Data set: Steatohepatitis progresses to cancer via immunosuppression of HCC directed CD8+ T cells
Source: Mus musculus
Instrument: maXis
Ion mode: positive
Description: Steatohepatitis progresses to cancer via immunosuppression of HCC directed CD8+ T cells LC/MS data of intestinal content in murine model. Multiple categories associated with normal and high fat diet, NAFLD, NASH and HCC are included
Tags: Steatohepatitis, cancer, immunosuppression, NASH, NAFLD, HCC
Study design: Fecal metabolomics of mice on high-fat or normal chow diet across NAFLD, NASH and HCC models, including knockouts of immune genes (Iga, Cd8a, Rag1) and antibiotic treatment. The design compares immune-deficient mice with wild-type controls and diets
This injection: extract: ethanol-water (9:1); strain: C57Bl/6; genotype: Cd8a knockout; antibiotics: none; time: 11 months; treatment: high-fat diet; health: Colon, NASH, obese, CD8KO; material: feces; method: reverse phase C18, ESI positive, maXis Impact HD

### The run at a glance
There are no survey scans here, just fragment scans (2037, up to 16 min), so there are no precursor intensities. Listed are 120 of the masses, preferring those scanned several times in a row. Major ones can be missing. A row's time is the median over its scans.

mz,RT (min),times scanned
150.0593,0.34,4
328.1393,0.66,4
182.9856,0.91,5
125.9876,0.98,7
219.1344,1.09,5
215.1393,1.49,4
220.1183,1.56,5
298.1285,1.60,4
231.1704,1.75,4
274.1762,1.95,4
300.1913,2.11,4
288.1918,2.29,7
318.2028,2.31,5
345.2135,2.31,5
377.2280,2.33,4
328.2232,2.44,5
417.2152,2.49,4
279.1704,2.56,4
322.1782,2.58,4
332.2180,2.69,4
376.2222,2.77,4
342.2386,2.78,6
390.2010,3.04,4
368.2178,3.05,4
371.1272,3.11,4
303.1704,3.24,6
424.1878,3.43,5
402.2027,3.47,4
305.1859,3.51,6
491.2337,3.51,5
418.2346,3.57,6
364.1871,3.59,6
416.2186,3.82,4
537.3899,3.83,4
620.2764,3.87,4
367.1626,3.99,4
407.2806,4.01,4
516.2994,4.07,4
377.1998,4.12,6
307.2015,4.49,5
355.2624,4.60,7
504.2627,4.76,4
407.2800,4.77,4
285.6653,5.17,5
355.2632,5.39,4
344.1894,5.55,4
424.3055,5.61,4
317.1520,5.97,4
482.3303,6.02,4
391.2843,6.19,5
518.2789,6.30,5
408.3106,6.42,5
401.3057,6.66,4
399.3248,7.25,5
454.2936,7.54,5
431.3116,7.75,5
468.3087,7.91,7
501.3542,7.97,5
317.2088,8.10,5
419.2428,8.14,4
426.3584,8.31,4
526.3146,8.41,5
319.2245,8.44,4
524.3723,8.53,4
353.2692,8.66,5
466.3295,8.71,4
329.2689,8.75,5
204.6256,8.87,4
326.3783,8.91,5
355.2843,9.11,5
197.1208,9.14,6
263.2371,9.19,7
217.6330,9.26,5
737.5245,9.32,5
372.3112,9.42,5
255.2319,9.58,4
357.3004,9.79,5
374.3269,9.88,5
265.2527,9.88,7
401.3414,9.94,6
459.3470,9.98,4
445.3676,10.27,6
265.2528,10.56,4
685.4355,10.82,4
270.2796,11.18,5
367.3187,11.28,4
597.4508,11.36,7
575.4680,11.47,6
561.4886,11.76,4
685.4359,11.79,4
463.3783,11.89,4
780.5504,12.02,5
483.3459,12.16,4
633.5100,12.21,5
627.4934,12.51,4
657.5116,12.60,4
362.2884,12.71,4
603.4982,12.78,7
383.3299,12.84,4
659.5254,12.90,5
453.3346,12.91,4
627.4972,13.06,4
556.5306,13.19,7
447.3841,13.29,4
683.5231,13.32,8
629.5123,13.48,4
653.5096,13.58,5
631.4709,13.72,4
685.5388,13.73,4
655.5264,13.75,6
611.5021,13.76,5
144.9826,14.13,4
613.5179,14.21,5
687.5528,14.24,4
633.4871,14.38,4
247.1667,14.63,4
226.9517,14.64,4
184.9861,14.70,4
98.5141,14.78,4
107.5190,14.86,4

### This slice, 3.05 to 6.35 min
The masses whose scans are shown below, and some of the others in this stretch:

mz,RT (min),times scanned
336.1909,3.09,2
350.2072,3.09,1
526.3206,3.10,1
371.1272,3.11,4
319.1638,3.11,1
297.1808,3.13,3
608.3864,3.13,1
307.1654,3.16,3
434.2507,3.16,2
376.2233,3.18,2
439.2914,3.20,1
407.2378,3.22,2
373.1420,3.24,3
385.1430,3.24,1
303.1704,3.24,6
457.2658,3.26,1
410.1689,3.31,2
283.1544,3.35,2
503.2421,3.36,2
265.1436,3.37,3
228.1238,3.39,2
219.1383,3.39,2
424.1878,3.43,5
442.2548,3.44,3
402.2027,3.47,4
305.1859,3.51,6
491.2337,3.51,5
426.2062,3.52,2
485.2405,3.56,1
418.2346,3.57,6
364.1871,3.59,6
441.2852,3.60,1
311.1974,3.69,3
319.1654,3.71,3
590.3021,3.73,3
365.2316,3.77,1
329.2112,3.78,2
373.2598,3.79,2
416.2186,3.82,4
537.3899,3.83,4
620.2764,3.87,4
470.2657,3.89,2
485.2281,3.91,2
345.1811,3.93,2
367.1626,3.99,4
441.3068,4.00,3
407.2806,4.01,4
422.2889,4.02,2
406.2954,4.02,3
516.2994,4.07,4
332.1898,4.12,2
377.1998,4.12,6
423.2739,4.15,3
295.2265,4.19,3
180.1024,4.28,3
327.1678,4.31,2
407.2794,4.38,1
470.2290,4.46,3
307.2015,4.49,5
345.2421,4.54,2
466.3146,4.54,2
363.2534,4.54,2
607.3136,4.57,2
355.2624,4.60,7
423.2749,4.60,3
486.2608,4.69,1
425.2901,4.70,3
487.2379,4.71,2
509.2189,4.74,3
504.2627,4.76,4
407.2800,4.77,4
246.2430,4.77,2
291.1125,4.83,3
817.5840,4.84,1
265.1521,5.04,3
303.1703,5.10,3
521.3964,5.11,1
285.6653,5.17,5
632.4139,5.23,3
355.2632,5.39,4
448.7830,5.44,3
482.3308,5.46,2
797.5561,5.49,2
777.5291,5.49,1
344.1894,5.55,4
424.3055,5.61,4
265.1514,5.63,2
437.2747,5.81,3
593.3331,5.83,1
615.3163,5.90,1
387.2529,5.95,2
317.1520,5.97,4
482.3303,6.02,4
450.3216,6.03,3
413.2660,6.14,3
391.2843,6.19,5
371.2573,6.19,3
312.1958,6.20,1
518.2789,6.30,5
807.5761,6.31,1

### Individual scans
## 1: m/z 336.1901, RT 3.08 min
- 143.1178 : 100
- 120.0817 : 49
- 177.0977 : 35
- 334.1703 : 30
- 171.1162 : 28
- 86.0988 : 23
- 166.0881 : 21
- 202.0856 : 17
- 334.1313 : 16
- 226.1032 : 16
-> Best ion formula, uncertain: C17H26N3O4+. This scan alone may not settle the call.

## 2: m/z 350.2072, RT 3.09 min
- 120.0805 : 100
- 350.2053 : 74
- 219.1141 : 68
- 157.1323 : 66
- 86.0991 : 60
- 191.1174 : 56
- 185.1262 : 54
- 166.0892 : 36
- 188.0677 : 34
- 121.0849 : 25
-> By mass alone: 120.0805 C8H10N+. Often a marker: 120.0805 (phenylalanine immonium); isomers are possible.

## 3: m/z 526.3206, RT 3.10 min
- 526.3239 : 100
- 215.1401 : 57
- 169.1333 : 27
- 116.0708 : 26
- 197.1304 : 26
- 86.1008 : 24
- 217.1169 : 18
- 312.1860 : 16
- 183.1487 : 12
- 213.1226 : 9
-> C25H44N5O7+; most likely C25H43N5O7 as [M+H]+. No structure assigned. This scan alone may not settle the call.
Peak formulas, by exact mass: 526.3239 precursor; 215.1401 C10H19N2O3+; 213.1226 C8H15N5O2+•; 197.1304 C10H17N2O2+; 116.0708 C5H10NO2+

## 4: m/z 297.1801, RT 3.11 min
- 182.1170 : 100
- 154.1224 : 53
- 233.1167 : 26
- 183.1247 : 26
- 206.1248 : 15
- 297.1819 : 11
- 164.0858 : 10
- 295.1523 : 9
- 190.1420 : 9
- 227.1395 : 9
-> Composition C15H25N2O4+; not identified further. This scan alone may not settle the call.

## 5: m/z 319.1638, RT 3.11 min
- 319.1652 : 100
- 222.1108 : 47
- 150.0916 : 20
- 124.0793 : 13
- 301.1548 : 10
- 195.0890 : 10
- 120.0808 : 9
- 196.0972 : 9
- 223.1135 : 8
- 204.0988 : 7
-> Best ion formula, uncertain: C17H23N2O4+. This scan alone may not settle the call.

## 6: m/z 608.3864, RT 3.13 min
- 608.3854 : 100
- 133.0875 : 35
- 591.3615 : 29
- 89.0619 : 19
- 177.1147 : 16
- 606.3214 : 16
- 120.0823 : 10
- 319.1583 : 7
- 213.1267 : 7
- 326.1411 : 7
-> Best ion formula, uncertain: C26H58NO14+.

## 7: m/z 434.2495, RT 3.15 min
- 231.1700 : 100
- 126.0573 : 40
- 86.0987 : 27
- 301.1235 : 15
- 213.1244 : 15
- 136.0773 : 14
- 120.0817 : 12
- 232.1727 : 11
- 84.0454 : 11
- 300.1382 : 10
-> Neutral losses: C8H13NO5 to 231.1700. By mass alone: 136.0773 C8H10NO+, 120.0817 C8H10N+, 84.0454 C4H6NO+.

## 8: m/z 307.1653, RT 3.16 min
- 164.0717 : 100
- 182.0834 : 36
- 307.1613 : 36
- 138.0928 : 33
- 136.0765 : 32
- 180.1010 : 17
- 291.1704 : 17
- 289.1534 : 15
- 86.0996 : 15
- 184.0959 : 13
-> Best ion formula, uncertain: C16H23N2O4+. This scan alone may not settle the call.
Peak formulas, by exact mass: 164.0717 C9H10NO2+; 138.0928 C8H12NO+; 136.0765 C8H10NO+

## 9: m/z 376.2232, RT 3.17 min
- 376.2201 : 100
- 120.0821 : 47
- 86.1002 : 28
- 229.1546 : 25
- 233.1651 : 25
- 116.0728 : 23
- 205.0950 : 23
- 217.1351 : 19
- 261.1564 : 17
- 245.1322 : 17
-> By mass alone: 120.0821 C8H10N+. Often a marker: 120.0821 (phenylalanine immonium); isomers are possible.

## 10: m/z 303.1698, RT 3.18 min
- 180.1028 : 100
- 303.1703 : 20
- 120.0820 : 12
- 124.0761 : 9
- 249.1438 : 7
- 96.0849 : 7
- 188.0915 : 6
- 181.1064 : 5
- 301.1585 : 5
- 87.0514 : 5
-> C17H23N2O3+; most likely C17H22N2O3 as [M+H]+. No structure assigned.
Peak formulas, by exact mass: 303.1703 precursor; 180.1028 C10H14NO2+; 124.0761 C7H10NO+; 120.0820 C8H10N+

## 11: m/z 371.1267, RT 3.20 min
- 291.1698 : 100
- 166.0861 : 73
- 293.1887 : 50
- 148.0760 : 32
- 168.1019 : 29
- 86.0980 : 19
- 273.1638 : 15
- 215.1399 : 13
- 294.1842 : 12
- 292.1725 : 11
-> Best ion formula, uncertain: C16H23N2O6S+. Another ion of the same compound would help confirm this.

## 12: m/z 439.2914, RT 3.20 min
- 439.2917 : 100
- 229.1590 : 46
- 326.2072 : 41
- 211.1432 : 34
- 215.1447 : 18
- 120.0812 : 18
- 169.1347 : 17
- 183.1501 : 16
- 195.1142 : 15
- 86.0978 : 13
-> Best ion formula, uncertain: C22H39N4O5+.
Peak formulas, by exact mass: 439.2917 precursor; 326.2072 C16H28N3O4+; 229.1590 C16H21O+; 215.1447 C15H19O+; 195.1142 C10H15N2O2+; 183.1501 C10H19N2O+; 169.1347 C9H17N2O+; 120.0812 C8H10N+; 86.0978 C5H12N+
Candidates for C22H38N4O5 [M+H]+, with the chance of each: 14% CC(C)CC(N)C(=O)N1CCCC1C(=O)N1CCCC1C(=O)NC(CC(C)C)C(=O)O; 86% something else

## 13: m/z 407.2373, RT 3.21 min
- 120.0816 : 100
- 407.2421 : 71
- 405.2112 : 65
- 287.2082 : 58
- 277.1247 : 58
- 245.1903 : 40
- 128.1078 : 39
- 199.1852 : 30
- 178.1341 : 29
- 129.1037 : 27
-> By mass alone: 129.1037 C6H13N2O+, 128.1078 C7H14NO+, 120.0816 C8H10N+. Often a marker: 120.0816 (phenylalanine immonium); isomers are possible.

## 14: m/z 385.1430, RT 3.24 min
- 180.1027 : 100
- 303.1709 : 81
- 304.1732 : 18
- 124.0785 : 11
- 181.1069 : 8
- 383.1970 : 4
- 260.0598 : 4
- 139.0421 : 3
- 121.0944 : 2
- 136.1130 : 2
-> Tentative formulas, best first: C17H25N2O6S+, score 0.12.

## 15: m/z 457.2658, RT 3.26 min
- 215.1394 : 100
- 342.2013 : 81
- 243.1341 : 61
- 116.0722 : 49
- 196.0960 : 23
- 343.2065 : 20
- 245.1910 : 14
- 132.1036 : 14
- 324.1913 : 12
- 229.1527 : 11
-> Best ion formula, uncertain: C21H37N4O7+.
Peak formulas, by exact mass: 245.1910 C17H25O+; 243.1341 C11H19N2O4+; 215.1394 C10H19N2O3+

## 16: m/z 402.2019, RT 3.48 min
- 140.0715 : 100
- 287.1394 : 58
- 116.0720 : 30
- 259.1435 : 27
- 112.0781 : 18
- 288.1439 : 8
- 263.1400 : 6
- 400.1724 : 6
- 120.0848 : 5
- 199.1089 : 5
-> C21H28N3O5+; most likely C21H27N3O5 as [M+H]+. No structure assigned.
Peak formulas, by exact mass: 287.1394 C16H19N2O3+; 263.1400 C14H19N2O3+; 199.1089 C9H15N2O3+; 140.0715 C7H10NO2+; 116.0720 C5H10NO2+
Candidates for C21H27N3O5 [M+H]+, with the chance of each: 23% CC(=O)N1CCCC1C(=O)NC(Cc1ccccc1)C(=O)N1CCCC1C(=O)O (in silico); 77% something else

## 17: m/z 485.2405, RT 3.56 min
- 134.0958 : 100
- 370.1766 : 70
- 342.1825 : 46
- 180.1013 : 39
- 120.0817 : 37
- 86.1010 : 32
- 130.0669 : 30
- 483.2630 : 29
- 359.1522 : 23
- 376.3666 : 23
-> By mass alone: 120.0817 C8H10N+. Often a marker: 120.0817 (phenylalanine immonium); isomers are possible.

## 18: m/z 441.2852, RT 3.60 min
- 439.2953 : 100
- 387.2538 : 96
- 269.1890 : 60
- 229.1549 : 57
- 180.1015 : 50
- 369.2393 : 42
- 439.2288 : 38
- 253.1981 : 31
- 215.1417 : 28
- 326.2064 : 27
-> Neutral losses: 3 H2O to 387.2538.

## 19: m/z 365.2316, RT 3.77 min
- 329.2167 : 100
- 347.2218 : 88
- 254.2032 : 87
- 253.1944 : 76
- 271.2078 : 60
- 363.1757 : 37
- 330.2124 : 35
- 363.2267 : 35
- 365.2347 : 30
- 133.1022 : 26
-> Composition C21H33O5+; not identified further. Much of the strong signal is not assigned to this ion.

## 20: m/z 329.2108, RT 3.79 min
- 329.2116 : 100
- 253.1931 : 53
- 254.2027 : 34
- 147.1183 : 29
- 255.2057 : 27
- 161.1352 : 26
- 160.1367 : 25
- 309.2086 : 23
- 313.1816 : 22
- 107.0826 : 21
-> By mass alone: 147.1183 C11H15+.

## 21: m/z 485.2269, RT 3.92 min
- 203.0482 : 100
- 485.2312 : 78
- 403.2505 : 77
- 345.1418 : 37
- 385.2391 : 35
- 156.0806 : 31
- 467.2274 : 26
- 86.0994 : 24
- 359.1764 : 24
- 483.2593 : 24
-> By mass alone: 156.0806 C11H10N+.

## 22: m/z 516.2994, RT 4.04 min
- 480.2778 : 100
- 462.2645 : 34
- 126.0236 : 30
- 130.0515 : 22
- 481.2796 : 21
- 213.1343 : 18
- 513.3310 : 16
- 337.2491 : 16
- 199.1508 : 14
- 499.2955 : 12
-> C26H46NO7S+; most likely C26H45NO7S as [M+H]+. No structure assigned.

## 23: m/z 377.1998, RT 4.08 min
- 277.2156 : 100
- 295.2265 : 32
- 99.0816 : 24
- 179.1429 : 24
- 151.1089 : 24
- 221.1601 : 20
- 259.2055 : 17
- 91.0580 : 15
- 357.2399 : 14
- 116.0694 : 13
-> By mass alone: 99.0816 C6H11O+.

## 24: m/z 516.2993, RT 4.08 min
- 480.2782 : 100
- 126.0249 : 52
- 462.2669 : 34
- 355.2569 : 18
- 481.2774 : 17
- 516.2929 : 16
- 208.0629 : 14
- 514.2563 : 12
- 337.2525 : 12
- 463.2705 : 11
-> C26H46NO7S+; most likely C26H45NO7S as [M+H]+. No structure assigned. Class: Steroids and steroid derivatives.
Peak formulas, by exact mass: 480.2782 C26H42NO5S+; 337.2525 C24H33O+
Candidates for C26H45NO7S [M+H]+, with the chance of each: 19% taurohyocholic acid, CC(CCC(=O)NCCS(=O)(=O)O)C1CCC2C3C(O)C(O)C4CC(O)CCC4(C)C3CCC12C; 11% CC(CCC(=O)NCCS(=O)(=O)O)C1CCC2C3(O)CCC4CC(O)CCC4(C)C3CC(O)C12C; 3% CC(CCC(=O)NCCS(=O)(=O)O)C1CCC2C3C(O)CC4CC(O)CCC4(C)C3(O)CCC12C; 67% something else

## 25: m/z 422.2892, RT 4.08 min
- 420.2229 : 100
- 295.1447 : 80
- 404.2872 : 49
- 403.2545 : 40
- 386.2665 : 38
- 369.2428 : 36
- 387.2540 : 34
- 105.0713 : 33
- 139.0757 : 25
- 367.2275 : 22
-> Best ion formula, uncertain: C24H40NO5+. This spectrum alone may not be enough to confirm it. Much of the strong signal is not assigned to this ion.

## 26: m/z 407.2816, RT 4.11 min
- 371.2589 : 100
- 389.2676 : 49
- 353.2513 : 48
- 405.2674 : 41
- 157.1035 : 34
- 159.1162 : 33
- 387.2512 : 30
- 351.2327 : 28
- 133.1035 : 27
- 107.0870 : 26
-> Best ion formula, uncertain: C24H39O5+.

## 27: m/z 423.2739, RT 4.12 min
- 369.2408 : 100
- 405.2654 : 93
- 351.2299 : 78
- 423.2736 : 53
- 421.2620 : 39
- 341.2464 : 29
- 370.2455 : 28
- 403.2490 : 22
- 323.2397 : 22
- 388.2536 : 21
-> C24H39O6+; most likely C24H38O6 as [M+H]+. No structure assigned.

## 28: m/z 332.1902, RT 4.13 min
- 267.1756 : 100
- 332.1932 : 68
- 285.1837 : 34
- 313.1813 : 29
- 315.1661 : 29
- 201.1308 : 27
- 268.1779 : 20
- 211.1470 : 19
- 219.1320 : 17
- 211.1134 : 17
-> Neutral losses: NH3 to 315.1661.

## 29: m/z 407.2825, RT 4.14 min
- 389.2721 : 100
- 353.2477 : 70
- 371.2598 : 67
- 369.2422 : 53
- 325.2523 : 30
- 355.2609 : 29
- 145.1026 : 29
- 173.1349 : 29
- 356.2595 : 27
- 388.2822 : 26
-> Neutral losses: H2O to 389.2721. By mass alone: 145.1026 C11H13+.

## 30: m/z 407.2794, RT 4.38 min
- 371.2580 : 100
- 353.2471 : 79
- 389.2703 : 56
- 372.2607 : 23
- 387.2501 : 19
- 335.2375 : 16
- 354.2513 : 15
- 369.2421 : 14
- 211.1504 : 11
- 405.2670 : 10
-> Composition C24H39O5+; not identified further. Class: Steroids and steroid derivatives.
Peak formulas, by exact mass: 389.2703 C24H37O4+; 371.2580 C24H35O3+; 353.2471 C24H33O2+; 335.2375 C24H31O+

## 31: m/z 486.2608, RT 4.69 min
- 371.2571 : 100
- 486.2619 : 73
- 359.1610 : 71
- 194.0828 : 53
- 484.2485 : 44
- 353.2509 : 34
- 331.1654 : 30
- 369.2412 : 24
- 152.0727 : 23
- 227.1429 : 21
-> Unknown.

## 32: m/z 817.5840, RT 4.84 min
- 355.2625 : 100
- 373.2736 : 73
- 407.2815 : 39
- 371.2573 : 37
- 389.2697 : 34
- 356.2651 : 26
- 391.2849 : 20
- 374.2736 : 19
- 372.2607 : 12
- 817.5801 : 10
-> Composition C48H81O10+; not identified further.

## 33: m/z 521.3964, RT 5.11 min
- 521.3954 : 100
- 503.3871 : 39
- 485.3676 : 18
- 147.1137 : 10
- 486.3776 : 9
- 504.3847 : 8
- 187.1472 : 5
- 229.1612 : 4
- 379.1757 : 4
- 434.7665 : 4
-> C30H53N2O5+; most likely C30H52N2O5 as [M+H]+. No structure assigned.
Peak formulas, by exact mass: 521.3954 precursor; 503.3871 C30H51N2O4+; 147.1137 C6H15N2O2+
Candidates for C30H52N2O5 [M+H]+, with the chance of each: 9% CC(CCC(=O)NCCCCC(N)C(=O)O)C1CCC2C3C(O)CC4CC(O)CCC4(C)C3CCC12C (in silico); 8% CC(CCC(=O)NCCCCCC(=O)NO)C1CCC2C3C(O)CC4CC(O)CCC4(C)C3CCC12C; 7% CC(CCC(=O)NCCCCC(N)C(=O)O)C1CCC2C3CCC4CC(O)CCC4(C)C3CC(O)C12C; 5% Lys-CDCA, CC(CCC(=O)NC(CCCCN)C(=O)O)C1CCC2C3C(O)CC4CC(O)CCC4(C)C3CCC12C; 71% something else

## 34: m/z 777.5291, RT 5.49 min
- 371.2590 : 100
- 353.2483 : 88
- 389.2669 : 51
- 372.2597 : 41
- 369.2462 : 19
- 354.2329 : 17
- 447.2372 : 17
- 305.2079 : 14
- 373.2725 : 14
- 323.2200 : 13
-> Best ion formula, uncertain: C48H73O8+.
Peak formulas, by exact mass: 447.2372 C25H35O7+; 371.2590 C24H35O3+; 369.2462 C24H33O3+; 353.2483 C24H33O2+

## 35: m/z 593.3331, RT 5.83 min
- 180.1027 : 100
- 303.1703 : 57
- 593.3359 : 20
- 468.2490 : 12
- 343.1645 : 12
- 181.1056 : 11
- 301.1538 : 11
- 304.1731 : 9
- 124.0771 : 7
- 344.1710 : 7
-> C33H45N4O6+; most likely C33H44N4O6 as [M+H]+. No structure assigned. Class: Tetrapyrroles and derivatives.
Peak formulas, by exact mass: 593.3359 precursor; 468.2490 C26H34N3O5+; 343.1645 C14H23N4O6+; 303.1703 C17H23N2O3+; 180.1027 C10H14NO2+; 124.0771 C7H10NO+
Candidates for C33H44N4O6 [M+H]+, with the chance of each: 47% Urobilinogen, CCC1=C(C)C(Cc2[nH]c(Cc3[nH]c(CC4NC(=O)C(C)=C4CC)c(C)c3CCC(=O)O)c(CCC(=O)O)c2C)NC1=O; 14% CCC1=C(C)C(Cc2[nH]c(Cc3[nH]c(CC4NC(=O)C(CC)=C4C)c(C)c3CCC(=O)O)c(CCC(=O)O)c2C)NC1=O; 39% something else

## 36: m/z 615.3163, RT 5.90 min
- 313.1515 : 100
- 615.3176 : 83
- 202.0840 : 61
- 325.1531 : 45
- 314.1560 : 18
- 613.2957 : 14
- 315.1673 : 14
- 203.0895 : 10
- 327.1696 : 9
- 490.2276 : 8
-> Comes out with scan 35, and together they fit one molecule, C33H44N4O6, as [M+H]+ there and [M+Na]+ here. Tentatively Urobilinogen, CCC1=C(C)C(Cc2[nH]c(Cc3[nH]c(CC4NC(=O)C(C)=C4CC)c(C)c3CCC(=O)O)c(CCC(=O)O)c2C)NC1=O (C33H44N4O6, [M+Na]+).
Peak formulas, by exact mass: 615.3176 precursor; 490.2276 C29H32NO6+; 315.1673 C13H23N4O5+
Candidates for C33H44N4O6 [M+Na]+, with the chance of each: 70% Urobilinogen, CCC1=C(C)C(Cc2[nH]c(Cc3[nH]c(CC4NC(=O)C(C)=C4CC)c(C)c3CCC(=O)O)c(CCC(=O)O)c2C)NC1=O; 8% CCC1=C(C)C(Cc2[nH]c(Cc3[nH]c(CC4NC(=O)C(CC)=C4C)c(C)c3CCC(=O)O)c(CCC(=O)O)c2C)NC1=O; 22% something else

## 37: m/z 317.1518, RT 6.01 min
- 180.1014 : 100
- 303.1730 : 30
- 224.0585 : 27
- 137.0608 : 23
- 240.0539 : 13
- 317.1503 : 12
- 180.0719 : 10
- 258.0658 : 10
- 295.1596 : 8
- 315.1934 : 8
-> Best ion formula, uncertain: C20H22NaO2+. Another ion of the same compound would help confirm this. Much of the strong signal is not assigned to this ion.

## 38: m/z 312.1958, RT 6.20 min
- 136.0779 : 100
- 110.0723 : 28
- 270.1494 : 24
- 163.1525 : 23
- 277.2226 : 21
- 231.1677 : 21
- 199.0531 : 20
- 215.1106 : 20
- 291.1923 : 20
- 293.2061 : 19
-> Best ion formula, uncertain: C20H26NO2+. Much of the strong signal is not assigned to this ion.

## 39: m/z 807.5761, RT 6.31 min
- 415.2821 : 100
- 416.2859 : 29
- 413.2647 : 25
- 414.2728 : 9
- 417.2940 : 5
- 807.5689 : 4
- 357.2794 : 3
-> Composition C48H80NaO8+; not identified further.
Peak formulas, by exact mass: 807.5689 precursor; 415.2821 C24H40NaO4+

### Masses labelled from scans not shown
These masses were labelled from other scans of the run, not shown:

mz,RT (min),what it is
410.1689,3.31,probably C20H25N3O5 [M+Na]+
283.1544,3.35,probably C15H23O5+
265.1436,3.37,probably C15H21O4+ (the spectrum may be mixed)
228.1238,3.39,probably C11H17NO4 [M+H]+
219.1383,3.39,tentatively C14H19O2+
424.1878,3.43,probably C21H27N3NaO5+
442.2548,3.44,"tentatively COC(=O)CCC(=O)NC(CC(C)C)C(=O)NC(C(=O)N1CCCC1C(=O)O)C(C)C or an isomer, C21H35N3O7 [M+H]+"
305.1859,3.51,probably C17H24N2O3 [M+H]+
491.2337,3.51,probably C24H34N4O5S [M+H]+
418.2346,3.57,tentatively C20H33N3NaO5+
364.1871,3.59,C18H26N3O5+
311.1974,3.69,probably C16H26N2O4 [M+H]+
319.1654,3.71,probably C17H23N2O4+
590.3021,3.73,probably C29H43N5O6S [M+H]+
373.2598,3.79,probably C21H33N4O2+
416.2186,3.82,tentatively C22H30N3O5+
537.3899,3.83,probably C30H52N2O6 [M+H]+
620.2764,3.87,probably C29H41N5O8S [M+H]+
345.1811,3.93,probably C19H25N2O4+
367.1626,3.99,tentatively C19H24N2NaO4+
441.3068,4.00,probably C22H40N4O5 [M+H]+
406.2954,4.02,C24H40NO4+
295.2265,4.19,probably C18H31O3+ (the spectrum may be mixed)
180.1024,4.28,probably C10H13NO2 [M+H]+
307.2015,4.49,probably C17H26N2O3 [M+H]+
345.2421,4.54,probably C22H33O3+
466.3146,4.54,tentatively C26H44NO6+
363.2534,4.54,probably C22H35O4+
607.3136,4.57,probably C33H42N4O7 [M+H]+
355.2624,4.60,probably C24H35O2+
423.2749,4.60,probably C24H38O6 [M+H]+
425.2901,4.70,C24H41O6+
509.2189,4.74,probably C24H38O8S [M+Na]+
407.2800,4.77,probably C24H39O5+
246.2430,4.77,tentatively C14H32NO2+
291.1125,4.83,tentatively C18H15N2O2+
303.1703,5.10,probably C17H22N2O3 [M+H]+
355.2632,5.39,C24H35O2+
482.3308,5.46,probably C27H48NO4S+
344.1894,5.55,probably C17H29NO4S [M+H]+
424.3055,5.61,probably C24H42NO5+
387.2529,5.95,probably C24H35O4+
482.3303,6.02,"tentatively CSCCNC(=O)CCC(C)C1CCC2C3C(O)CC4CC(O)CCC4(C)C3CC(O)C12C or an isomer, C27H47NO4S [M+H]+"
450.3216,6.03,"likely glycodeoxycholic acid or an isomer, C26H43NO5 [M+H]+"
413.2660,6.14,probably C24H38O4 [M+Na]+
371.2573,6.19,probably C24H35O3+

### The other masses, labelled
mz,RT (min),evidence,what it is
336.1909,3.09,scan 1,tentatively C17H26N3O4+
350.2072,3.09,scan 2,unknown
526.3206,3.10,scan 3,probably C25H43N5O7 [M+H]+
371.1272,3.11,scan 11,tentatively C16H23N2O6S+
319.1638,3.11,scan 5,tentatively C17H23N2O4+
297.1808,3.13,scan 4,probably C15H25N2O4+
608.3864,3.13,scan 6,tentatively C26H58NO14+
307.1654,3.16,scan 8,tentatively C16H23N2O4+
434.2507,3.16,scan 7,unknown
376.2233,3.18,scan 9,unknown
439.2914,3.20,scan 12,tentatively C22H39N4O5+
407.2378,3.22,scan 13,unknown
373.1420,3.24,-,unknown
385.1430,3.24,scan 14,unknown
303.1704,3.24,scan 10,probably C17H22N2O3 [M+H]+
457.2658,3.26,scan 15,tentatively C21H37N4O7+
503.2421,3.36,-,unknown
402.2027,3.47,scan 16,probably C21H27N3O5 [M+H]+
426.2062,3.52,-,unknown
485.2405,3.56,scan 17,unknown
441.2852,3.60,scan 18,unknown
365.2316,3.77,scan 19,probably C21H33O5+ (the spectrum may be mixed)
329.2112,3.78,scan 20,unknown
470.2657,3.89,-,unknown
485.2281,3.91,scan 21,unknown
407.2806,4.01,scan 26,tentatively C24H39O5+
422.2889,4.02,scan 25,tentatively C24H40NO5+ (the spectrum may be mixed)
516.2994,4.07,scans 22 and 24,probably C26H45NO7S [M+H]+
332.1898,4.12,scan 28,unknown
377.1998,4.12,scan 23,unknown
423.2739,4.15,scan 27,probably C24H38O6 [M+H]+
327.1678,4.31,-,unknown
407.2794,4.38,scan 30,C24H39O5+
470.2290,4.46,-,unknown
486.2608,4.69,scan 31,unknown
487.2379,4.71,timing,probably [M+H]+ of the molecule that gives 509.2189 (C24H38O8S)
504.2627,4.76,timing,probably [M+NH4]+ of the molecule that gives 509.2189 (C24H38O8S)
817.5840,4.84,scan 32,probably C48H81O10+
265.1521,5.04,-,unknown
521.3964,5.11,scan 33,probably C30H52N2O5 [M+H]+
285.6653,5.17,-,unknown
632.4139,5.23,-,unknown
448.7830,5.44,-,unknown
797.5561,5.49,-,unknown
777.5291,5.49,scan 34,tentatively C48H73O8+
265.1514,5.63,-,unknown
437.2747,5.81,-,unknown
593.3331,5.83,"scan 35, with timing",probably [M+H]+ of the molecule that gives 615.3163 (tentatively Urobilinogen)
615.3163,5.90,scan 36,"tentatively Urobilinogen, C33H44N4O6 [M+Na]+"
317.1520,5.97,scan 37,tentatively C20H22NaO2+ (the spectrum may be mixed)
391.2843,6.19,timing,probably [M+H]+ of the molecule that gives 413.2660 (C24H38O4)
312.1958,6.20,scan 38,tentatively C20H26NO2+ (the spectrum may be mixed)
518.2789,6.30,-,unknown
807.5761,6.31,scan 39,C48H80NaO8+

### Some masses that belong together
- At 4.74 min, 3 masses probably come from one molecule, C24H38O8S: 509.2189 [M+Na]+, 487.2379 [M+H]+ and 504.2627 [M+NH4]+.
- At 5.90 min, 2 masses probably come from one molecule, tentatively Urobilinogen (C33H44N4O6): 615.3163 [M+Na]+ and 593.3331 [M+H]+.
- At 6.14 min, 2 masses probably come from one molecule, C24H38O4: 413.2660 [M+Na]+ and 391.2843 [M+H]+.